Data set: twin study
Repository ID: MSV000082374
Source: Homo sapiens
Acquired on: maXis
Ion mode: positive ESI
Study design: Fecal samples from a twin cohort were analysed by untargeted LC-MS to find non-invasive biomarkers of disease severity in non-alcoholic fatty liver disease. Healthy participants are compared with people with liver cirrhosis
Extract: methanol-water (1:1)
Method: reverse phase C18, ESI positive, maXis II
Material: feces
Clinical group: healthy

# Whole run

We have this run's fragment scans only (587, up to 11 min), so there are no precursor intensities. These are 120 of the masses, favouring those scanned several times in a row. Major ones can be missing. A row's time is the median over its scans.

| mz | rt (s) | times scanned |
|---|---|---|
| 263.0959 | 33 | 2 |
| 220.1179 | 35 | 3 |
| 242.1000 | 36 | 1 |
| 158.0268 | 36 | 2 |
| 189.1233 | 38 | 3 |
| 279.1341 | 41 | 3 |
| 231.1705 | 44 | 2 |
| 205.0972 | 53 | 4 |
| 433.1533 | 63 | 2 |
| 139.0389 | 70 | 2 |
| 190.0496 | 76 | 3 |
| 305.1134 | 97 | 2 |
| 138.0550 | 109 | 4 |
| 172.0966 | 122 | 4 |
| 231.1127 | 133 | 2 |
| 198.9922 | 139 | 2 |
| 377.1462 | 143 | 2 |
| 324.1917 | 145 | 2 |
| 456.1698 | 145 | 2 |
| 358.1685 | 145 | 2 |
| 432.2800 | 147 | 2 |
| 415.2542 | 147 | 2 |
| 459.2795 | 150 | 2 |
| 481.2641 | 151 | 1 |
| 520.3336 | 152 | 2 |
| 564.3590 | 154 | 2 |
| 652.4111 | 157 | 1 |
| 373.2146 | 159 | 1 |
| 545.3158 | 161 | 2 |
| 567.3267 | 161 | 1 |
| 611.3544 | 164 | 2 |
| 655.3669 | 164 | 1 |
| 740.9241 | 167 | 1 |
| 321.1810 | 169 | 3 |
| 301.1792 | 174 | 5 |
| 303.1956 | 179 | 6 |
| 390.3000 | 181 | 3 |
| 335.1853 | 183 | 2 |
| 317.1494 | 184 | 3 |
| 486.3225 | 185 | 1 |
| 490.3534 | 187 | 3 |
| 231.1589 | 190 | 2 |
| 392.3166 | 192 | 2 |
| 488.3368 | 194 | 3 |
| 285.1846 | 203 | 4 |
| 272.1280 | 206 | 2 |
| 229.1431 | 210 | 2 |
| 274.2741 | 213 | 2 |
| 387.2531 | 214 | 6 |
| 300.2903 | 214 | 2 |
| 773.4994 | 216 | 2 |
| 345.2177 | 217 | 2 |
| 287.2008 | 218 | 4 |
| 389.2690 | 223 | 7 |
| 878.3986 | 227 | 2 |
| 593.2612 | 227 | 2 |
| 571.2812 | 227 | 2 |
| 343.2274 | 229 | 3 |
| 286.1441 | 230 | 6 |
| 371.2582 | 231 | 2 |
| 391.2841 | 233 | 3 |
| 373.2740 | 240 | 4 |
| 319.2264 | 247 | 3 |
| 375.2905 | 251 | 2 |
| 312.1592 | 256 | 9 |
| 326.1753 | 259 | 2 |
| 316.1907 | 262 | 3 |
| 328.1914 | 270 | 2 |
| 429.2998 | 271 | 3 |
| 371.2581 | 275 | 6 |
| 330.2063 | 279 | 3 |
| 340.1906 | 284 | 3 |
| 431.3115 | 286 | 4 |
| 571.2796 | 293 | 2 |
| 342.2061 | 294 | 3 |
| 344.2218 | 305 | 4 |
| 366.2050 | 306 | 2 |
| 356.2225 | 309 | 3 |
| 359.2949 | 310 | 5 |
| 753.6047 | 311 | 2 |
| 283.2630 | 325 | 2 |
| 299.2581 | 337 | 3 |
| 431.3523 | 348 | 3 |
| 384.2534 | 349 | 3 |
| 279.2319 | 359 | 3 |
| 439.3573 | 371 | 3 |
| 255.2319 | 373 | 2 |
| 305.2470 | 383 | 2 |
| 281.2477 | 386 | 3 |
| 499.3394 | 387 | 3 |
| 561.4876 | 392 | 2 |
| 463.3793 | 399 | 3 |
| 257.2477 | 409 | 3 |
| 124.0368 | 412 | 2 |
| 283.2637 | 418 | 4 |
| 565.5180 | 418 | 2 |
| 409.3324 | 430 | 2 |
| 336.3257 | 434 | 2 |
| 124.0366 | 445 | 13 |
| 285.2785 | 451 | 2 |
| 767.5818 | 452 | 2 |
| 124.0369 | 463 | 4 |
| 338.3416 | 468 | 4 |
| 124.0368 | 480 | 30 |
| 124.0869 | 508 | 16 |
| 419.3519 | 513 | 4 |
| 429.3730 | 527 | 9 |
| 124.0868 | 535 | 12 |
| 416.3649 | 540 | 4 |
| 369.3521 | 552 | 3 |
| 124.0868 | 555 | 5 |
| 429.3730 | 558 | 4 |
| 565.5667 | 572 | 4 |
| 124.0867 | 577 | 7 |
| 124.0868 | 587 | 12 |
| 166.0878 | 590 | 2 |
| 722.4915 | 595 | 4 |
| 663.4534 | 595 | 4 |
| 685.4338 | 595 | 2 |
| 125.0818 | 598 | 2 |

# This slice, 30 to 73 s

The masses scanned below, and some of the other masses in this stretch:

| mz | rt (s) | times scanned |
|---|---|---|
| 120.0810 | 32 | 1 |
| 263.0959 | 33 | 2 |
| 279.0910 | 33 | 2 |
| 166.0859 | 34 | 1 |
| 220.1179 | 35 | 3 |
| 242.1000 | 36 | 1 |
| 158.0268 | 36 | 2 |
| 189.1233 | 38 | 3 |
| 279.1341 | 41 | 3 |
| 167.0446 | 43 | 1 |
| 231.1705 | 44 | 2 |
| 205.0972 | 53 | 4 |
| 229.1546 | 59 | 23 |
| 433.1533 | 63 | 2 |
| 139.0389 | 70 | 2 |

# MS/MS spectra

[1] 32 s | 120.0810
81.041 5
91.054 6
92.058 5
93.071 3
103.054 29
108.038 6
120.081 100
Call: The ion is C8H10N+. This scan alone may not settle the call.
Annotated peaks: 91.054: C7H7+ loss of CH3N; 103.054: C8H7+ loss of NH3; 120.081: C8H10N+ (precursor)

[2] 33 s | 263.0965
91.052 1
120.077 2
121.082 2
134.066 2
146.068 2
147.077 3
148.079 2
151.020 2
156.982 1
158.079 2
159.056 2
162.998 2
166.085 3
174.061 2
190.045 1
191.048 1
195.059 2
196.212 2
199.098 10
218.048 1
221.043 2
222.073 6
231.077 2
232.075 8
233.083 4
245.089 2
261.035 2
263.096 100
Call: Ion formula probably C12H15N4OS+. This scan alone may not settle the call.

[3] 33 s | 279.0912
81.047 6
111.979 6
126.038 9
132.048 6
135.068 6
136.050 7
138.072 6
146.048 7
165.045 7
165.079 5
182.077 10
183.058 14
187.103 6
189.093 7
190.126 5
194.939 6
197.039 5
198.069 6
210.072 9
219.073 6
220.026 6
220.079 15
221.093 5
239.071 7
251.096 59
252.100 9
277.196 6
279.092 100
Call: Losses from the precursor: CO to 251.096. Formula candidates: C12H15N4O2S+ 0.32.

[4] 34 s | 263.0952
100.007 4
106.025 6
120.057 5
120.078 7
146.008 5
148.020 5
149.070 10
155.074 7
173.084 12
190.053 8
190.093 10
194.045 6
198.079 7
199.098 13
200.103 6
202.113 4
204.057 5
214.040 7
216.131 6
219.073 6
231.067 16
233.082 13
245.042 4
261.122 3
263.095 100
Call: Ion formula probably C12H15N4OS+.

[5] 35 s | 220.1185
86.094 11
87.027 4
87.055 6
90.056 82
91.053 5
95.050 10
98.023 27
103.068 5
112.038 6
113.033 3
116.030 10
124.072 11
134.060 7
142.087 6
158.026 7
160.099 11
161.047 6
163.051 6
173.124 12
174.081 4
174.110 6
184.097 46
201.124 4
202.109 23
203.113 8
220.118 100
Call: The ion is C9H18NO5+. This scan alone may not settle the call.

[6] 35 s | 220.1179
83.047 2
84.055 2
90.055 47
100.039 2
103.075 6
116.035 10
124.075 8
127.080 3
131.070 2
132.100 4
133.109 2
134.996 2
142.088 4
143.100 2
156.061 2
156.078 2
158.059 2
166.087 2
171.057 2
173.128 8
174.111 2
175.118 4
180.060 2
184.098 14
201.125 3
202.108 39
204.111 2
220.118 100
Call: Likely pantothenic acid, CC(C)(CO)C(O)C(=O)NCCC(=O)O (C9H17NO5, [M+H]+). Likely class: Organooxygen compounds. This scan alone may not settle the call.
Chance of each structure for C9H17NO5 [M+H]+: pantothenic acid, CC(C)(CO)C(O)C(=O)NCCC(=O)O (0.87); something else (0.13)
Annotated peaks: 90.055: C3H8NO2+ loss of C6H10O3; 103.075: C5H11O2+ from *C(O)C(C)(C)CO; 116.035: C4H6NO3+ from *C(=O)NCCC(=O)O; 124.075: C7H10NO+; 220.118: C9H18NO5+ (precursor)

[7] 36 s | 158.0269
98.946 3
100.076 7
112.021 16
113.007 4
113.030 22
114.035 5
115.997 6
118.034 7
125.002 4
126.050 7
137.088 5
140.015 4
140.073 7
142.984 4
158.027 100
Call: C6H8NO2S+; most likely C6H7NO2S as [M+H]+. No structure assigned.

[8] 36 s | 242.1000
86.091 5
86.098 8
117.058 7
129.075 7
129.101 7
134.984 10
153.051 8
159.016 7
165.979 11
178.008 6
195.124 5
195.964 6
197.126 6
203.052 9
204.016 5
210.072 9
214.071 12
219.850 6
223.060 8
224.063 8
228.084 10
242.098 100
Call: Comes out with scan 6, and together they fit one molecule, C9H17NO5, as [M+H]+ there and [M+Na]+ here. So this ion is probably C9H17NNaO5+.

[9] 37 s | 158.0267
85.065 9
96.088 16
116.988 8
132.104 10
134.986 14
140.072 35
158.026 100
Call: Ion formula probably C6H8NO2S+. This scan alone may not settle the call.

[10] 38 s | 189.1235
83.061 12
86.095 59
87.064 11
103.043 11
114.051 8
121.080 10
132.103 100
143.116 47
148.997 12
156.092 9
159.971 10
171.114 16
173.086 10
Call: The ion is C8H17N2O3+. This scan alone may not settle the call.

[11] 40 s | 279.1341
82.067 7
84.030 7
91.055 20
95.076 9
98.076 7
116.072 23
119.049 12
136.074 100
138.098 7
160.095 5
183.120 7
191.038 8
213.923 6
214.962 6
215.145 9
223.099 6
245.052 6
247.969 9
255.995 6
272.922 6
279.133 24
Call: The ion is C14H19N2O4+. This scan alone may not settle the call.

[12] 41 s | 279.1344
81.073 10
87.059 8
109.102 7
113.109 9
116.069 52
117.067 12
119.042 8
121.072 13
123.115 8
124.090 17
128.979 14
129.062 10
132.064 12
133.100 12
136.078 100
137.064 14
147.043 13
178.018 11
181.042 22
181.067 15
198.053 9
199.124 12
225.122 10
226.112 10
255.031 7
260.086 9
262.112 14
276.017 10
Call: By mass alone: 133.100 C10H13+, 116.069 C5H10NO2+, 109.102 C8H13+.

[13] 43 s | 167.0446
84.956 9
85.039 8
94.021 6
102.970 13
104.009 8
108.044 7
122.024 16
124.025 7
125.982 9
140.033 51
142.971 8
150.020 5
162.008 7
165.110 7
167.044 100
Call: C7H7N2O3+; most likely C7H6N2O3 as [M+H]+. No structure assigned.
Chance of each structure for C7H6N2O3 [M+H]+: 6-carbamoylpyridine-2-carboxylic acid, NC(=O)c1cccc(C(=O)O)n1 (0.29); 6-carbamoylpyridine-3-carboxylic acid, NC(=O)c1ccc(C(=O)O)cn1 (0.07); something else (0.64)
Annotated peaks: 85.039: C3H5N2O+ loss of C4H2O2; 108.044: C6H6NO+ loss of CHNO2; 122.024: C6H4NO2+ loss of CH3NO; 140.033: C6H6NO3+ loss of HCN; 167.044: C7H7N2O3+ (precursor)

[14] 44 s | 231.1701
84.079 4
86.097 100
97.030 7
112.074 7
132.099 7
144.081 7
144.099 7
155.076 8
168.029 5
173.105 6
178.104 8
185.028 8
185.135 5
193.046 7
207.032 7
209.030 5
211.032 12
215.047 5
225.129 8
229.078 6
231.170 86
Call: C11H23N2O3+; most likely C11H22N2O3 as [M+H]+. No structure assigned. Likely class: Carboxylic acids and derivatives. This scan alone may not settle the call.
Annotated peaks: 86.097: C5H12N+ loss of C6H11NO3; 231.170: C11H23N2O3+ (precursor)

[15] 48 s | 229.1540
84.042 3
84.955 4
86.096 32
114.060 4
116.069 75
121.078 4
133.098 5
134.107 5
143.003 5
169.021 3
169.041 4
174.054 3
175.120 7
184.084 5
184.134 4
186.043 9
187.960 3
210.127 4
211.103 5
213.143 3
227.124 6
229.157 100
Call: By mass alone: 116.069 C5H10NO2+, 86.096 C5H12N+. Commonly read as 86.096 (leucine or isoleucine immonium), though other structures fit. Formula candidates: C11H21N2O3+ 0.19.

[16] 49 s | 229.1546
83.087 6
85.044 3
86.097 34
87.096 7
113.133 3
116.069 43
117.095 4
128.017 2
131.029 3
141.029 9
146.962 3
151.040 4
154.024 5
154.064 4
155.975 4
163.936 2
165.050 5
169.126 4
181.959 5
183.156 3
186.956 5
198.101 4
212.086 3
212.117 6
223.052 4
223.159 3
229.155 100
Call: C11H21N2O3+; most likely C11H20N2O3 as [M+H]+. No structure assigned.

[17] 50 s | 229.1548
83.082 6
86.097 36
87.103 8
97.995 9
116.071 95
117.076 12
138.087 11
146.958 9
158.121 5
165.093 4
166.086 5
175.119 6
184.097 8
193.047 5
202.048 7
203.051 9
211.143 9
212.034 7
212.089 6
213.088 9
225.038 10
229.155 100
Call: C11H21N2O3+; most likely C11H20N2O3 as [M+H]+. No structure assigned. Likely class: Carboxylic acids and derivatives.
Chance of each structure for C11H20N2O3 [M+H]+: H-Ile-Pro-OH, CCC(C)C(N)C(=O)N1CCCC1C(=O)O (0.13); Leucylproline, CC(C)CC(N)C(=O)N1CCCC1C(=O)O (0.05); something else (0.82)
Annotated peaks: 86.097: C5H12N+ loss of C6H9NO3; 116.071: C5H10NO2+ loss of C6H11NO; 166.086: C9H12NO2+; 184.097: C9H14NO3+ loss of C2H7N; 211.143: C11H19N2O2+ loss of H2O; 229.155: C11H21N2O3+ (precursor)

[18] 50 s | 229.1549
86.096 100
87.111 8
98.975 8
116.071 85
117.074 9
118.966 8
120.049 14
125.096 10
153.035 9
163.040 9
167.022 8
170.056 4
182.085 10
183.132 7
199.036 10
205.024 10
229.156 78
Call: By mass alone: 125.096 C8H13O+, 116.071 C5H10NO2+, 86.096 C5H12N+. Commonly read as 86.096 (leucine or isoleucine immonium), though other structures fit. Formula candidates: C11H21N2O3+ 0.29.

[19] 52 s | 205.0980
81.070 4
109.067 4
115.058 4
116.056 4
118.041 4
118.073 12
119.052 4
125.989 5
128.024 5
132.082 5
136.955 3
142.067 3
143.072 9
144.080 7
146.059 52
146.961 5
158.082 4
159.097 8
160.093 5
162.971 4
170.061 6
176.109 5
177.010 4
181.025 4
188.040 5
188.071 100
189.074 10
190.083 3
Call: Likely Tryptophan, NC(Cc1c[nH]c2ccccc12)C(=O)O (C11H12N2O2, [M+H]+). Likely class: Indoles and derivatives. This scan alone may not settle the call.
Chance of each structure for C11H12N2O2 [M+H]+: Tryptophan, NC(Cc1c[nH]c2ccccc12)C(=O)O (0.79); something else (0.21)
Annotated peaks: 144.080: C10H10N+ loss of CH3NO2; 146.059: C9H8NO+ loss of C2H5NO; 188.071: C11H10NO2+ loss of NH3

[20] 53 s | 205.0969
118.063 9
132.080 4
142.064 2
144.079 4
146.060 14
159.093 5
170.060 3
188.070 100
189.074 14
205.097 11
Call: C11H12N2O2, seen as [M+H]+. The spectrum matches Tryptophan, NC(Cc1c[nH]c2ccccc12)C(=O)O (MSI level 2). Ambiguous: O=C(O)CNCc1c[nH]c2ccccc12 fits too. Belongs to Organoheterocyclic compounds / Indoles and derivatives.
Annotated peaks: 132.080: C9H10N+ loss of C2H3NO2; 146.060: C9H8NO+ loss of C2H5NO; 170.060: C11H8NO+ loss of H2O + NH3; 188.070: C11H10NO2+ loss of NH3; 205.097: C11H13N2O2+ (precursor)

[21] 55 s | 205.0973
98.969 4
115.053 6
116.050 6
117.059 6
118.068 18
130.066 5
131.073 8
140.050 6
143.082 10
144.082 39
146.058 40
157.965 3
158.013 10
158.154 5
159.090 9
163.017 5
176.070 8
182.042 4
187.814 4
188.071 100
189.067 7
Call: The ion is C11H13N2O2+. This scan alone may not settle the call.

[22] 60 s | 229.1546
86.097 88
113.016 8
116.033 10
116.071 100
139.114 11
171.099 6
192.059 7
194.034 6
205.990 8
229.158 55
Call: Formula candidates: C11H21N2O3+ 0.55. Top candidate: [M+H]+ of C11H20N2O3. Under C11H21N2O3+: fragment formulas: 116.071 C5H10NO2+, 116.033 C4H6NO3+, 86.097 C5H12N+.

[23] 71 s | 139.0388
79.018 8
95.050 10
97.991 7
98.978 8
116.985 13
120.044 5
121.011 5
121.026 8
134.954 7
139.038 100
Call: C7H7O3+; most likely C7H6O3 as [M+H]+. No structure assigned.

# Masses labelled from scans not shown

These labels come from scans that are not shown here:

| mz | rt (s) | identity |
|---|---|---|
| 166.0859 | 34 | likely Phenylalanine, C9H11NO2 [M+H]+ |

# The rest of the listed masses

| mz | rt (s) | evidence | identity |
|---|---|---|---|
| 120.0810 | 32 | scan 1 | probably C8H10N+ |
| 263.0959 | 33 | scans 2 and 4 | tentatively C12H15N4OS+ |
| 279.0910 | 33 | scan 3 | unassigned |
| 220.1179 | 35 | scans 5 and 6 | likely pantothenic acid, C9H17NO5 [M+H]+ |
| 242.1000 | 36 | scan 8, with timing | probably [M+Na]+ of the molecule that gives 220.1179 (likely pantothenic acid) |
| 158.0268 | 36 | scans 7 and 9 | probably C6H7NO2S [M+H]+ |
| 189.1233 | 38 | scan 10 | probably C8H17N2O3+ |
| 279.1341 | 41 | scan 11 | probably C14H19N2O4+ |
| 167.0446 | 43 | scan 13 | probably C7H6N2O3 [M+H]+ |
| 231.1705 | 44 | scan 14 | probably C11H22N2O3 [M+H]+ |
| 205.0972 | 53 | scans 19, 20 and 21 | likely Tryptophan, C11H12N2O2 [M+H]+ |
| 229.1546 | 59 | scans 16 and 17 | probably C11H20N2O3 [M+H]+ |
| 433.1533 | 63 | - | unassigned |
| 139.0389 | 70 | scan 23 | probably C7H6O3 [M+H]+ |

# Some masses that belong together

- At 35 s, 2 masses probably come from one molecule, likely pantothenic acid (C9H17NO5): 220.1179 [M+H]+ and 242.1000 [M+Na]+.